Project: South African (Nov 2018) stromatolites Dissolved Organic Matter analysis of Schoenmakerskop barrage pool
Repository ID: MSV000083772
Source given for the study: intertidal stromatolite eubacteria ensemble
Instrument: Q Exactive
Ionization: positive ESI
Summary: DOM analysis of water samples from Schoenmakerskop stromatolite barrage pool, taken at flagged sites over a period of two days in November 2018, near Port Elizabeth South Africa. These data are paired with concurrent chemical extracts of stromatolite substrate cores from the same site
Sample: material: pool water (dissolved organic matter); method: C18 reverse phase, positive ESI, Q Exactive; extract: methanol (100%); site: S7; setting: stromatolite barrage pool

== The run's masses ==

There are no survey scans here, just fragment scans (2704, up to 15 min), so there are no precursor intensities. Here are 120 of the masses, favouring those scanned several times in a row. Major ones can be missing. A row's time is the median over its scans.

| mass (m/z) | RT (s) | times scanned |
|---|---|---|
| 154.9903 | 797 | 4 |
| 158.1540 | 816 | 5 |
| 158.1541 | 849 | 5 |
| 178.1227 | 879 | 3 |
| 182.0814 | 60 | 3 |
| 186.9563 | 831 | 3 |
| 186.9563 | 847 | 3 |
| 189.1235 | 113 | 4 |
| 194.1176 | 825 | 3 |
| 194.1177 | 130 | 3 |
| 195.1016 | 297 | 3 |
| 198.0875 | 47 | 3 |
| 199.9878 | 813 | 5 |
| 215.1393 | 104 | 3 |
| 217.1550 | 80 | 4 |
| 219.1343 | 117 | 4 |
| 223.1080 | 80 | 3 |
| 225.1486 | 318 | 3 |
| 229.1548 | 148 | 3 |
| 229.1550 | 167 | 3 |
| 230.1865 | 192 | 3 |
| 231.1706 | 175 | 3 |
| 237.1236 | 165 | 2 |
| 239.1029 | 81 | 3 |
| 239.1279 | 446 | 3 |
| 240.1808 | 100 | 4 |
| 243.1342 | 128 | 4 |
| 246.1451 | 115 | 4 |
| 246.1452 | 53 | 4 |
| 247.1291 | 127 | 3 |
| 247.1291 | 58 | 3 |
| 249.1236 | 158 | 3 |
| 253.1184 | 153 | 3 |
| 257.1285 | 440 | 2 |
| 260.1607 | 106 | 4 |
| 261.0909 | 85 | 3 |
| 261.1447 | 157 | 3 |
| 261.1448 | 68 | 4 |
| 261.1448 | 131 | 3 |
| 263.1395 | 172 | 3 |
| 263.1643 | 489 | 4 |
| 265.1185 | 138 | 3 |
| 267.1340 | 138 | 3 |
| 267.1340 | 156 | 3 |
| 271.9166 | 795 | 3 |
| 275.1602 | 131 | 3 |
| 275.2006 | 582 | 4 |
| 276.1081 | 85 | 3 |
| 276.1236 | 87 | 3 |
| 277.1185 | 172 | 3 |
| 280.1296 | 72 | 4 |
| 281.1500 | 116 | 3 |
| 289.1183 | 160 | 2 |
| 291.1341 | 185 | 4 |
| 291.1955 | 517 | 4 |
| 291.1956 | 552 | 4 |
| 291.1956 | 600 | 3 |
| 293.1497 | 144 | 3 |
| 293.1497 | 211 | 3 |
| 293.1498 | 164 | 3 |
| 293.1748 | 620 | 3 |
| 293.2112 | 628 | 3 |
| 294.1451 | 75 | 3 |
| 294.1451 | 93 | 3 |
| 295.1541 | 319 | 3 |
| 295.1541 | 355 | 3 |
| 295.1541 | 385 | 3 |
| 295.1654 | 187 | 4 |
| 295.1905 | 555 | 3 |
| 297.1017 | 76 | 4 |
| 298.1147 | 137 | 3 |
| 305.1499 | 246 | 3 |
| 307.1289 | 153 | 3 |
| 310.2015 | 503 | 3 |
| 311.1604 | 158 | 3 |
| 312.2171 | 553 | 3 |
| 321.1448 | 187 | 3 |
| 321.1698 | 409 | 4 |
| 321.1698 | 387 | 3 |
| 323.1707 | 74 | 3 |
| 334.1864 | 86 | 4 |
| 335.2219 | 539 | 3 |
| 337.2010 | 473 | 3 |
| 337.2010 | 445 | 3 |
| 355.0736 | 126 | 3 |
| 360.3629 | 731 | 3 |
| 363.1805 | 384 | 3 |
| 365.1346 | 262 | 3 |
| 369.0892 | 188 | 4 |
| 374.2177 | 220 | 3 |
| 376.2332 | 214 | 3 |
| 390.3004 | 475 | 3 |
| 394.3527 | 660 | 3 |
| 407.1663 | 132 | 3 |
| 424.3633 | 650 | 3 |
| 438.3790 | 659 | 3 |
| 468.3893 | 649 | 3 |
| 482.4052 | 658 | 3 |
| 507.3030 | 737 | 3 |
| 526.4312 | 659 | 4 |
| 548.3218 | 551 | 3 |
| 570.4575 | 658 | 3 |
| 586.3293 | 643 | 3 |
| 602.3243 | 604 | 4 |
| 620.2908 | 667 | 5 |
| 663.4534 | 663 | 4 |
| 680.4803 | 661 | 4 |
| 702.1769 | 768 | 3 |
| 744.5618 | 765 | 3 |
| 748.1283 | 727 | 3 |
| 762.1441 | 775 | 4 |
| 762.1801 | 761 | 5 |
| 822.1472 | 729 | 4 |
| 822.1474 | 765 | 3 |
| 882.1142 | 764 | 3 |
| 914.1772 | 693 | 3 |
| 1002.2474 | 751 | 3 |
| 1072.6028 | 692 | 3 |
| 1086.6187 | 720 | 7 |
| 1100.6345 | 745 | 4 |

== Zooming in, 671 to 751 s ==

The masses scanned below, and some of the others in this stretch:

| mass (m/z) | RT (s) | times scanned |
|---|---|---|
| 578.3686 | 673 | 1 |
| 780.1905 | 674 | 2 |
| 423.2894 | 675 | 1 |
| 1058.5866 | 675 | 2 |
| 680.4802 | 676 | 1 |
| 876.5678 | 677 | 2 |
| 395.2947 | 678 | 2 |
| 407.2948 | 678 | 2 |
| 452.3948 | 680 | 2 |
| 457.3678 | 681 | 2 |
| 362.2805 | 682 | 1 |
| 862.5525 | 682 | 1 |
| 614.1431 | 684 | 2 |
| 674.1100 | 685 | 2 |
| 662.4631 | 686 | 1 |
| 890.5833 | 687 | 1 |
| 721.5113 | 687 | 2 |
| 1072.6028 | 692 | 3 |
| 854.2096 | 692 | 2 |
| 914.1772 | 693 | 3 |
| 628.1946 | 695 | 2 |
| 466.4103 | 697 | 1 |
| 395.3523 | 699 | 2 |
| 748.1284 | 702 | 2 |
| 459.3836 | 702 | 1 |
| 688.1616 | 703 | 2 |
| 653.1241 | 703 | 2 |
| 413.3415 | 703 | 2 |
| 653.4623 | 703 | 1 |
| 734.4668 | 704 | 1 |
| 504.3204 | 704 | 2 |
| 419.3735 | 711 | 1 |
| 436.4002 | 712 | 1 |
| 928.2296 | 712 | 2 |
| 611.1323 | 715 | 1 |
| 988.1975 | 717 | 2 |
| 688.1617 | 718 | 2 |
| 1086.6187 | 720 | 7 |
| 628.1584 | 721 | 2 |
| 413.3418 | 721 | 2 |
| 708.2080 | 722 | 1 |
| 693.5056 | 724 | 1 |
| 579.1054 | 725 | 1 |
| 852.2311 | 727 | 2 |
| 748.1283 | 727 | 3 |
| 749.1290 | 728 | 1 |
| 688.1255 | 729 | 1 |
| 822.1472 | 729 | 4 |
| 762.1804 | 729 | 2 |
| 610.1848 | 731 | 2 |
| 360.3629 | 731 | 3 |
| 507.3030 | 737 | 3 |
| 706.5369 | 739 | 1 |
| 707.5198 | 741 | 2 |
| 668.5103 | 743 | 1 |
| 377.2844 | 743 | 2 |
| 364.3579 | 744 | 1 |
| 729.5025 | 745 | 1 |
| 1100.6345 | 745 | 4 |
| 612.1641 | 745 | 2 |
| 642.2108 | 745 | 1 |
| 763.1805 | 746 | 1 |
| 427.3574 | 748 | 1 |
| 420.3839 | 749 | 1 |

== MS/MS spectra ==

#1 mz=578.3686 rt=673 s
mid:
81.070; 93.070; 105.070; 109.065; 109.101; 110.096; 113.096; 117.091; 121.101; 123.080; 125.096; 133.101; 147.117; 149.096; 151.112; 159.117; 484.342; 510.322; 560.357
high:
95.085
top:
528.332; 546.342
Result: Ion formula C32H52NO8+; adduct and structure open. (p = 0.98).
Peaks:
  m/z 81.070 C6H9+
  m/z 93.070 C7H9+
  m/z 95.085 C7H11+
  m/z 105.070 C8H9+
  m/z 109.065 C7H9O+
  m/z 109.101 C8H13+
  m/z 110.096 C7H12N+
  m/z 113.096 C7H13O+
  m/z 117.091 C6H13O2+
  m/z 123.080 C8H11O+
  m/z 125.096 C8H13O+
  m/z 133.101 C10H13+
  m/z 147.117 C11H15+
  m/z 149.096 C10H13O+
  m/z 151.112 C10H15O+
  m/z 159.117 C12H15+
  m/z 484.342 C30H46NO4+ loss of C2H6O4
  m/z 510.322 C31H44NO5+
  m/z 528.332 C31H46NO6+
  m/z 546.342 C31H48NO7+ loss of CH4O
  m/z 560.357 C32H50NO7+ loss of H2O

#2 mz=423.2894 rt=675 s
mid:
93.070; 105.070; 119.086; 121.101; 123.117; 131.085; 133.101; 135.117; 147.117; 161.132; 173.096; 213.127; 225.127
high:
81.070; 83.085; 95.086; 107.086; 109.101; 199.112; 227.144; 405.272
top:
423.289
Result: Ion formula C28H39O3+; adduct and structure open. (p = 1.00).
Peaks:
  m/z 81.070 C6H9+
  m/z 83.085 C6H11+
  m/z 93.070 C7H9+
  m/z 95.086 C7H11+
  m/z 105.070 C8H9+
  m/z 107.086 C8H11+
  m/z 109.101 C8H13+
  m/z 119.086 C9H11+
  m/z 123.117 C9H15+
  m/z 131.085 C10H11+
  m/z 133.101 C10H13+
  m/z 135.117 C10H15+
  m/z 147.117 C11H15+
  m/z 161.132 C12H17+
  m/z 173.096 C12H13O+
  m/z 199.112 C14H15O+
  m/z 213.127 C15H17O+
  m/z 225.127 C16H17O+ loss of C12H22O2
  m/z 227.144 C16H19O+ loss of C12H20O2
  m/z 423.289 precursor

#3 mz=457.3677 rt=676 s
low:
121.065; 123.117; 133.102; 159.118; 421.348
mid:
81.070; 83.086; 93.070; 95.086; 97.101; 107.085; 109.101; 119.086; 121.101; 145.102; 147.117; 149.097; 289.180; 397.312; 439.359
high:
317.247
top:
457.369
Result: Ion formula C30H49O3+; adduct and structure open. (p = 1.00).
Peaks:
  m/z 81.070 C6H9+
  m/z 83.086 C6H11+
  m/z 93.070 C7H9+
  m/z 95.086 C7H11+
  m/z 97.101 C7H13+
  m/z 107.085 C8H11+
  m/z 109.101 C8H13+
  m/z 119.086 C9H11+
  m/z 121.065 C8H9O+
  m/z 123.117 C9H15+
  m/z 133.102 C10H13+
  m/z 145.102 C11H13+
  m/z 147.117 C11H15+
  m/z 149.097 C10H13O+
  m/z 159.118 C12H15+
  m/z 289.180 C18H25O3+ loss of C12H24
  m/z 317.247 C21H33O2+ loss of C9H16O
  m/z 457.369 precursor

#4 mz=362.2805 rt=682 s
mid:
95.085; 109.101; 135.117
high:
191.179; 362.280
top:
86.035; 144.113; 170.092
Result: Ion C21H36N3O2+, likely [M+H]+ of C21H35N3O2; structure open. (p = 0.80).
Peaks:
  m/z 95.085 C7H11+
  m/z 109.101 C8H13+
  m/z 135.117 C10H15+
  m/z 144.113 C6H14N3O+
  m/z 170.092 C7H12N3O2+ loss of C14H24
  m/z 191.179 C14H23+ loss of C7H13N3O2
  m/z 362.280 precursor

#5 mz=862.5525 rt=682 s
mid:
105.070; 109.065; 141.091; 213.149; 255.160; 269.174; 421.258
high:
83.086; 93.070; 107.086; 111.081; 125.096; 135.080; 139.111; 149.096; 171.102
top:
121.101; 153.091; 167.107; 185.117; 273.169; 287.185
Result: Ion formula C44H80NO15+; adduct and structure open. (p = 0.93).
Peaks:
  m/z 83.086 C6H11+
  m/z 93.070 C7H9+
  m/z 105.070 C8H9+
  m/z 107.086 C8H11+
  m/z 109.065 C7H9O+
  m/z 111.081 C7H11O+
  m/z 125.096 C8H13O+
  m/z 135.080 C9H11O+
  m/z 139.111 C9H15O+
  m/z 141.091 C8H13O2+
  m/z 149.096 C10H13O+
  m/z 153.091 C9H13O2+
  m/z 167.107 C10H15O2+
  m/z 171.102 C9H15O3+
  m/z 185.117 C10H17O3+
  m/z 213.149 C12H21O3+
  m/z 269.174 C15H25O4+
  m/z 273.169 C14H25O5+
  m/z 287.185 C15H27O5+
  m/z 421.258 C24H37O6+

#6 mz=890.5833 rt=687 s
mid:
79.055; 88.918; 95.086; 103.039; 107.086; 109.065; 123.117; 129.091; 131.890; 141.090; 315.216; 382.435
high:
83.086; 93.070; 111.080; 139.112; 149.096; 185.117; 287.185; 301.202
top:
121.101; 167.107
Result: Small ions: 167.107 C10H15O2+, 149.096 C10H13O+, 139.112 C9H15O+, 129.091 C7H13O2+, 111.080 C7H11O+, 109.065 C7H9O+, 107.086 C8H11+, 103.039 C4H7O3+, 95.086 C7H11+, 93.070 C7H9+, 83.086 C6H11+. No formula scored well. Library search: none.

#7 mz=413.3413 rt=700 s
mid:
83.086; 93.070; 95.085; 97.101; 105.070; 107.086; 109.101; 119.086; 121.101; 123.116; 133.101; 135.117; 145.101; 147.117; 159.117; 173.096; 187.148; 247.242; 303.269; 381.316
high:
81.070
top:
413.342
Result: Ion formula C28H45O2+; adduct and structure open. (p = 1.00).
Peaks:
  m/z 81.070 C6H9+
  m/z 83.086 C6H11+
  m/z 93.070 C7H9+
  m/z 95.085 C7H11+
  m/z 97.101 C7H13+
  m/z 105.070 C8H9+
  m/z 107.086 C8H11+
  m/z 109.101 C8H13+
  m/z 119.086 C9H11+
  m/z 123.116 C9H15+
  m/z 133.101 C10H13+
  m/z 135.117 C10H15+
  m/z 145.101 C11H13+
  m/z 147.117 C11H15+
  m/z 159.117 C12H15+
  m/z 173.096 C12H13O+
  m/z 187.148 C14H19+
  m/z 247.242 C18H31+ loss of C10H14O2
  m/z 303.269 C21H35O+ loss of C7H10O
  m/z 413.342 precursor
Structure candidates for C28H44O2 [M+H]+, most likely first:
  0.08 1alpha-hydroxyvitamin D2, C=C1C(=CC=C2CCCC3(C)C2CCC3C(C)C=CC(C)C(C)C)CC(O)CC1O
  0.04 campest-4-en-3,6-dione, CC(C)C(C)CCC(C)C1CCC2C3CC(=O)C4=CC(=O)CCC4(C)C3CCC12C
  0.88 not listed

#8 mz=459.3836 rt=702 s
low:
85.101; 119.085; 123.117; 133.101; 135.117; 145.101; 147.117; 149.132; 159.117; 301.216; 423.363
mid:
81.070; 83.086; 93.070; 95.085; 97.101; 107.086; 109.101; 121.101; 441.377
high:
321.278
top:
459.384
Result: Ion formula C30H51O3+; adduct and structure open. (p = 1.00).
Peaks:
  m/z 81.070 C6H9+
  m/z 83.086 C6H11+
  m/z 85.101 C6H13+
  m/z 93.070 C7H9+
  m/z 95.085 C7H11+
  m/z 97.101 C7H13+
  m/z 107.086 C8H11+
  m/z 109.101 C8H13+
  m/z 119.085 C9H11+
  m/z 123.117 C9H15+
  m/z 133.101 C10H13+
  m/z 135.117 C10H15+
  m/z 145.101 C11H13+
  m/z 147.117 C11H15+
  m/z 149.132 C11H17+
  m/z 159.117 C12H15+
  m/z 301.216 C20H29O2+ loss of C10H22O
  m/z 321.278 C21H37O2+ loss of C9H14O
  m/z 459.384 precursor

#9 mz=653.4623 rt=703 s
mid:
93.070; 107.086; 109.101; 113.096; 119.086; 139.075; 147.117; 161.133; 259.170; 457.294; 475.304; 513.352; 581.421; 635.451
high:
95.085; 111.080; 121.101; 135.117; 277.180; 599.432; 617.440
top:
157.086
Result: Ion C37H65O9+, likely [M+H]+ of C37H64O9; structure open. (p = 0.76).
Peaks:
  m/z 93.070 C7H9+
  m/z 95.085 C7H11+
  m/z 107.086 C8H11+
  m/z 109.101 C8H13+
  m/z 111.080 C7H11O+
  m/z 113.096 C7H13O+
  m/z 119.086 C9H11+
  m/z 135.117 C10H15+
  m/z 139.075 C8H11O2+
  m/z 147.117 C11H15+
  m/z 157.086 C8H13O3+
  m/z 161.133 C12H17+
  m/z 259.170 C17H23O2+
  m/z 277.180 C17H25O3+
  m/z 581.421 C37H57O5+
  m/z 599.432 C37H59O6+ loss of 3 H2O
  m/z 617.440 C37H61O7+ loss of 2 H2O
  m/z 635.451 C37H63O8+ loss of H2O
Structure candidates for C37H64O9 [M+H]+, most likely first:
  0.13 CCC1(O)OC(C2CC(C)C(C3(CC)CCC(C4(C)CCC5(CC(O)C(C)C(C(C)C(CO)C(C)C=O)O5)O4)O3)O2)C(C)CC1C
  0.05 CCC1(O)OC(C2COC(C3(CC)CCC(C4(C)CCC5(CC(O)C(C)C(C(C)C(CO)C(C)C=O)O5)O4)O3)C2C)C(C)CC1C
  0.82 not listed

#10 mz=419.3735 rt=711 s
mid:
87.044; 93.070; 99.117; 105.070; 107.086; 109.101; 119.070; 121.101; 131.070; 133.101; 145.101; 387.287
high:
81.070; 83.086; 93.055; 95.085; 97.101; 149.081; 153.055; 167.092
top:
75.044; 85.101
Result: [M+H]+ of C24H50O5; a weak lead is 3-(2-hydroxy-3-octadecoxypropoxy)propane-1,2-diol, CCCCCCCCCCCCCCCCCCOCC(O)COCC(O)CO or something close to it. (p = 0.51).
Peaks:
  m/z 75.044 C3H7O2+
  m/z 81.070 C6H9+
  m/z 83.086 C6H11+
  m/z 85.101 C6H13+
  m/z 87.044 C4H7O2+
  m/z 93.055 C3H9O3+
  m/z 93.070 C7H9+
  m/z 95.085 C7H11+
  m/z 97.101 C7H13+
  m/z 99.117 C7H15+
  m/z 105.070 C8H9+
  m/z 107.086 C8H11+
  m/z 109.101 C8H13+
  m/z 119.070 C5H11O3+
  m/z 131.070 C6H11O3+
  m/z 133.101 C10H13+
  m/z 145.101 C11H13+
  m/z 149.081 C6H13O4+
  m/z 167.092 C6H15O5+
Structure candidates for C24H50O5 [M+H]+, most likely first:
  0.28 3-(2-hydroxy-3-octadecoxypropoxy)propane-1,2-diol, CCCCCCCCCCCCCCCCCCOCC(O)COCC(O)CO
  0.14 CC(C)CCCCCCCCCCCCCCCOCC(O)COCC(O)CO
  0.58 not listed

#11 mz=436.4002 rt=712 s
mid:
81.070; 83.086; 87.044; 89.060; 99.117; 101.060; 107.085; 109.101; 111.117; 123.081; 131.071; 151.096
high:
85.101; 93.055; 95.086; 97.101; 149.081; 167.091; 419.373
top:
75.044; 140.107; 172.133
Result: Comes out with scan 10, and the two masses fit one molecule, C24H50O5, as [M+H]+ there and [M+NH4]+ here. That would make the ion C24H54NO5+.
Peaks:
  m/z 75.044 C3H7O2+
  m/z 81.070 C6H9+
  m/z 83.086 C6H11+
  m/z 85.101 C6H13+
  m/z 87.044 C4H7O2+
  m/z 93.055 C3H9O3+
  m/z 95.086 C7H11+
  m/z 97.101 C7H13+
  m/z 99.117 C7H15+
  m/z 101.060 C5H9O2+
  m/z 107.085 C8H11+
  m/z 109.101 C8H13+
  m/z 111.117 C8H15+
  m/z 123.081 C8H11O+
  m/z 131.071 C6H11O3+
  m/z 149.081 C6H13O4+
  m/z 151.096 C6H15O4+
  m/z 167.091 C6H15O5+
  m/z 172.133 C9H18NO2+
  m/z 419.373 C24H51O5+ loss of NH3

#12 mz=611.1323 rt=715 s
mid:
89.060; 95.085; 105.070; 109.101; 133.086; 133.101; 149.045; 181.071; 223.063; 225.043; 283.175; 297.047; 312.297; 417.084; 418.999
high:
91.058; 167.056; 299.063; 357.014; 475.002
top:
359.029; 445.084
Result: Reads as siloxane background ion. (p = 0.95)

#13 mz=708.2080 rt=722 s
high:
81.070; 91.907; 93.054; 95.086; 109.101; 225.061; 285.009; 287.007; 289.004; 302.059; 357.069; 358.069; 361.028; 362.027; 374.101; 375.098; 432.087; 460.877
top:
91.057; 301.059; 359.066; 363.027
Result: Small ions: 109.101 C8H13+, 93.054 C3H9O3+, 81.070 C6H9+. No formula scored well. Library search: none.

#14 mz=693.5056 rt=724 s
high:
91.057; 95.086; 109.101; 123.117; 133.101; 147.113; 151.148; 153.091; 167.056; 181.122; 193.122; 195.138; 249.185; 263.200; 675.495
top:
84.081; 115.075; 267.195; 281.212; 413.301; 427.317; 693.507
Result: Tentative composition C39H69N2O8+. (p = 0.77).
Peaks:
  m/z 84.081 C5H10N+
  m/z 95.086 C7H11+
  m/z 109.101 C8H13+
  m/z 115.075 C6H11O2+
  m/z 123.117 C9H15+
  m/z 133.101 C10H13+
  m/z 147.113 C6H15N2O2+
  m/z 151.148 C11H19+
  m/z 153.091 C9H13O2+
  m/z 167.056 C5H11O6+
  m/z 181.122 C11H17O2+
  m/z 193.122 C12H17O2+
  m/z 195.138 C12H19O2+
  m/z 249.185 C16H25O2+
  m/z 263.200 C17H27O2+
  m/z 267.195 C16H27O3+
  m/z 281.212 C17H29O3+
  m/z 413.301 C22H41N2O5+
  m/z 427.317 C23H43N2O5+
  m/z 675.495 C39H67N2O7+ loss of H2O
  m/z 693.507 precursor

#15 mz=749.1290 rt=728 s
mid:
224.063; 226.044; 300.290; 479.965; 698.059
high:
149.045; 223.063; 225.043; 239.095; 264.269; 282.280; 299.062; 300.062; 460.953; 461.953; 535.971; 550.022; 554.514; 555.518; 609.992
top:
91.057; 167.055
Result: No formula scored well. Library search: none.

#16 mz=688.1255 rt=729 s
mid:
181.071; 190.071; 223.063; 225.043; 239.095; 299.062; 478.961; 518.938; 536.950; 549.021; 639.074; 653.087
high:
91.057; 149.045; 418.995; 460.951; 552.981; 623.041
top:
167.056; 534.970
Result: Reads as siloxane background ion. (p = 0.95)

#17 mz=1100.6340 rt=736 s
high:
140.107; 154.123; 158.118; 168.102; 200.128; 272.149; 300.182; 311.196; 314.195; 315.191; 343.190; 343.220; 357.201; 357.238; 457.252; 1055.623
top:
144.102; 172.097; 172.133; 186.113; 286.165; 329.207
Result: Ion C52H90N7O18+, likely [M+NH4]+ of C52H86N6O18; structure open. (p = 0.98). Class: Peptidomimetics.
Peaks:
  m/z 140.107 C8H14NO+
  m/z 144.102 C7H14NO2+
  m/z 154.123 C9H16NO+
  m/z 158.118 C8H16NO2+
  m/z 168.102 C9H14NO2+
  m/z 172.097 C8H14NO3+
  m/z 172.133 C9H18NO2+
  m/z 186.113 C9H16NO3+
  m/z 200.128 C10H18NO3+
  m/z 272.149 C13H22NO5+
  m/z 286.165 C14H24NO5+
  m/z 300.182 C16H22N5O+
  m/z 311.196 C16H27N2O4+
  m/z 314.195 C16H28NO5+
  m/z 315.191 C15H27N2O5+
  m/z 343.190 C21H27O4+
  m/z 357.201 C15H27N5O5+•
  m/z 357.238 C18H33N2O5+
  m/z 457.252 C34H33O+

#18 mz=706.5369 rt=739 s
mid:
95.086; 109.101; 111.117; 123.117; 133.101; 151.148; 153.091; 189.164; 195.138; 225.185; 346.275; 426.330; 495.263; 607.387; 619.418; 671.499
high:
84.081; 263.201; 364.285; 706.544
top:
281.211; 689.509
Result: Neutral losses: NH3 to 689.509. Tentative formulas, best first: C40H72N3O7+ 0.75. Assuming C40H72N3O7+: fragments: 689.509 C40H69N2O7+, 671.499 C40H67N2O6+, 364.285 C22H38NO3+, 346.275 C22H36NO2+, 281.211 C17H29O3+, 263.201 C17H27O2+, 225.185 C14H25O2+, 195.138 C12H19O2+, 189.164 C14H21+, 153.091 C9H13O2+, 151.148 C11H19+, 133.101 C10H13+, 123.117 C9H15+, 111.117 C8H15+, 109.101 C8H13+, 95.086 C7H11+, 84.081 C5H10N+. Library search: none.

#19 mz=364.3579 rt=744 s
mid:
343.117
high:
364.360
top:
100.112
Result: Ion C24H46NO+, likely [M+H]+ of C24H45NO; structure open. (p = 0.74).
Peaks:
  m/z 100.112 C6H14N+
  m/z 364.360 precursor

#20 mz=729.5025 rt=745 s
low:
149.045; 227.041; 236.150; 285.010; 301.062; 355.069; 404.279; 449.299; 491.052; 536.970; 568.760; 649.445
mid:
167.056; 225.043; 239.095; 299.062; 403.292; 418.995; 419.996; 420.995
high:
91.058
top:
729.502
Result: Tentative composition C40H70N2NaO8+. This ion alone may not settle the call.

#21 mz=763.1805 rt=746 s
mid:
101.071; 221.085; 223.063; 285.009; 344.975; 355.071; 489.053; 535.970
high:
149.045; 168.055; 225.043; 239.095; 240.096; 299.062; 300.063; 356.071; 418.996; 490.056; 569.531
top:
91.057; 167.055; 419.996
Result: Small ions: 149.045 C5H9O5+, 101.071 C4H9N2O+. No formula scored well. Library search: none.

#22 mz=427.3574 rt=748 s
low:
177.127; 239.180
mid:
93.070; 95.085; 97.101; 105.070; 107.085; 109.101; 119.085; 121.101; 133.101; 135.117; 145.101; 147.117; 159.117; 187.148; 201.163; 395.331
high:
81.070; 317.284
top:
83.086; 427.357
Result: Ion formula C29H47O2+; adduct and structure open. (p = 1.00).
Peaks:
  m/z 81.070 C6H9+
  m/z 83.086 C6H11+
  m/z 93.070 C7H9+
  m/z 95.085 C7H11+
  m/z 97.101 C7H13+
  m/z 105.070 C8H9+
  m/z 107.085 C8H11+
  m/z 109.101 C8H13+
  m/z 119.085 C9H11+
  m/z 133.101 C10H13+
  m/z 135.117 C10H15+
  m/z 145.101 C11H13+
  m/z 147.117 C11H15+
  m/z 159.117 C12H15+
  m/z 177.127 C12H17O+
  m/z 187.148 C14H19+
  m/z 201.163 C15H21+
  m/z 239.180 C18H23+ loss of C11H24O2
  m/z 317.284 C22H37O+ loss of C7H10O
  m/z 395.331 C28H43O+ loss of CH4O
  m/z 427.357 precursor

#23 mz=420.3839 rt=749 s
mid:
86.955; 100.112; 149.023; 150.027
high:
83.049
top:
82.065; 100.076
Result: Ion formula C27H50NO2+; adduct and structure open. (p = 0.94).
Peaks:
  m/z 82.065 C5H8N+
  m/z 83.049 C5H7O+
  m/z 100.076 C5H10NO+
  m/z 100.112 C6H14N+

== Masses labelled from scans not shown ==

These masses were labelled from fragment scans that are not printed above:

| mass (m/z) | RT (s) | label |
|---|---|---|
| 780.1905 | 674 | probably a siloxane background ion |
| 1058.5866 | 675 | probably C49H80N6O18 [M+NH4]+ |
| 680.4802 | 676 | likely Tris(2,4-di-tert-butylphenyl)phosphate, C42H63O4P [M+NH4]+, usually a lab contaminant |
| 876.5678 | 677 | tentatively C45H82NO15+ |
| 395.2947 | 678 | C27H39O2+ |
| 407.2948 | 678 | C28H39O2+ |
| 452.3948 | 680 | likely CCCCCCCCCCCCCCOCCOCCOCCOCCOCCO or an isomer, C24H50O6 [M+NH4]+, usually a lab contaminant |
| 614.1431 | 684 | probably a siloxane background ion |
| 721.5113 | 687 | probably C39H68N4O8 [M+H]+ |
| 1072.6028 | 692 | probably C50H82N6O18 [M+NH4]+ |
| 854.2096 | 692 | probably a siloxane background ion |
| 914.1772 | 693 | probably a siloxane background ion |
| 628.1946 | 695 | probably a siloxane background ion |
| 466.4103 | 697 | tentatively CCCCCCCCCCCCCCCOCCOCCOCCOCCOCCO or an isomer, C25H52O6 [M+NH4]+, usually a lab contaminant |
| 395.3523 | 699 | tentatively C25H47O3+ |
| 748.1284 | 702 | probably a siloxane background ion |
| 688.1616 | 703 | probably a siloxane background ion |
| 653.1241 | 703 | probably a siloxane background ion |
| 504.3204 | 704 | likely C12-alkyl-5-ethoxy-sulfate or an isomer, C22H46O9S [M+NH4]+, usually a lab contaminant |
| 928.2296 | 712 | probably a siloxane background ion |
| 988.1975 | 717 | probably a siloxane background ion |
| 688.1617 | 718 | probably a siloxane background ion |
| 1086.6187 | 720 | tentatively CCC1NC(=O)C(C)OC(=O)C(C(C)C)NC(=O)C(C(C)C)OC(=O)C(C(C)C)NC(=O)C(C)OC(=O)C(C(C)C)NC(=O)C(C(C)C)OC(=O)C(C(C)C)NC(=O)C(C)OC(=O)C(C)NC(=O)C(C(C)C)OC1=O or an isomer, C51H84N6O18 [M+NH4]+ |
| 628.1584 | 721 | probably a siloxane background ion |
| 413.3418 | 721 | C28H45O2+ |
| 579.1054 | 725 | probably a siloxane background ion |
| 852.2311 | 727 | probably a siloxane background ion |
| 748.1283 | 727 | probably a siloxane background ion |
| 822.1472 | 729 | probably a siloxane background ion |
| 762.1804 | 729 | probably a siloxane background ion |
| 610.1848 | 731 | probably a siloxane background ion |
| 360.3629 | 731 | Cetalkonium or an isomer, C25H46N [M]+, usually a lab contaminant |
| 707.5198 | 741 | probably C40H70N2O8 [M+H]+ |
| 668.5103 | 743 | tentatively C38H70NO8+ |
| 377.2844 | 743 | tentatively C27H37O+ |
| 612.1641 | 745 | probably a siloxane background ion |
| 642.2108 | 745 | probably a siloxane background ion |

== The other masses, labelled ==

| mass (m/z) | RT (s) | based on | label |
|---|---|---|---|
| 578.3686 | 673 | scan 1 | C32H52NO8+ |
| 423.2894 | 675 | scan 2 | C28H39O3+ |
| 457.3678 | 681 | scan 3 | C30H49O3+ |
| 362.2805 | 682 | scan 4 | probably C21H35N3O2 [M+H]+ |
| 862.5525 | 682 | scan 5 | C44H80NO15+ |
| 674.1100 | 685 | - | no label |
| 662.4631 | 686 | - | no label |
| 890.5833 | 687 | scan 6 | no label |
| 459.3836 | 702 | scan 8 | C30H51O3+ |
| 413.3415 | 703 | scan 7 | C28H45O2+ |
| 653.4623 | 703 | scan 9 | probably C37H64O9 [M+H]+ |
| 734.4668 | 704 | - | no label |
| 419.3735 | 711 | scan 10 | tentatively 3-(2-hydroxy-3-octadecoxypropoxy)propane-1,2-diol or an isomer, C24H50O5 [M+H]+, usually a lab contaminant |
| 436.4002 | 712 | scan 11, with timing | probably [M+NH4]+ of the molecule that gives 419.3735 (C24H50O5), usually a lab contaminant |
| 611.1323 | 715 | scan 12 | probably a siloxane background ion |
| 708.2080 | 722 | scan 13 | no label |
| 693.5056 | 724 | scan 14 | tentatively C39H69N2O8+ |
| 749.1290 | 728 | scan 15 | no label |
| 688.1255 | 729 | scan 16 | probably a siloxane background ion |
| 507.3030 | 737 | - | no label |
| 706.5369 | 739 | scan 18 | no label |
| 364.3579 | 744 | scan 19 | probably C24H45NO [M+H]+ |
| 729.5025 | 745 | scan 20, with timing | probably [M+Na]+ of the molecule that gives 707.5198 (C40H70N2O8) |
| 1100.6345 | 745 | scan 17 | probably C52H86N6O18 [M+NH4]+ |
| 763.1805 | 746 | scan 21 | no label |
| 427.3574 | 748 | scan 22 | C29H47O2+ |
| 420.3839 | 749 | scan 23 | C27H50NO2+ |

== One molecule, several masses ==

- At 711 s, 2 masses probably come from one molecule, tentatively 3-(2-hydroxy-3-octadecoxypropoxy)propane-1,2-diol or an isomer (C24H50O5), usually a lab contaminant: 419.3735 [M+H]+ and 436.4002 [M+NH4]+.
- At 741 s, 2 masses probably come from one molecule, C40H70N2O8: 707.5198 [M+H]+ and 729.5025 [M+Na]+.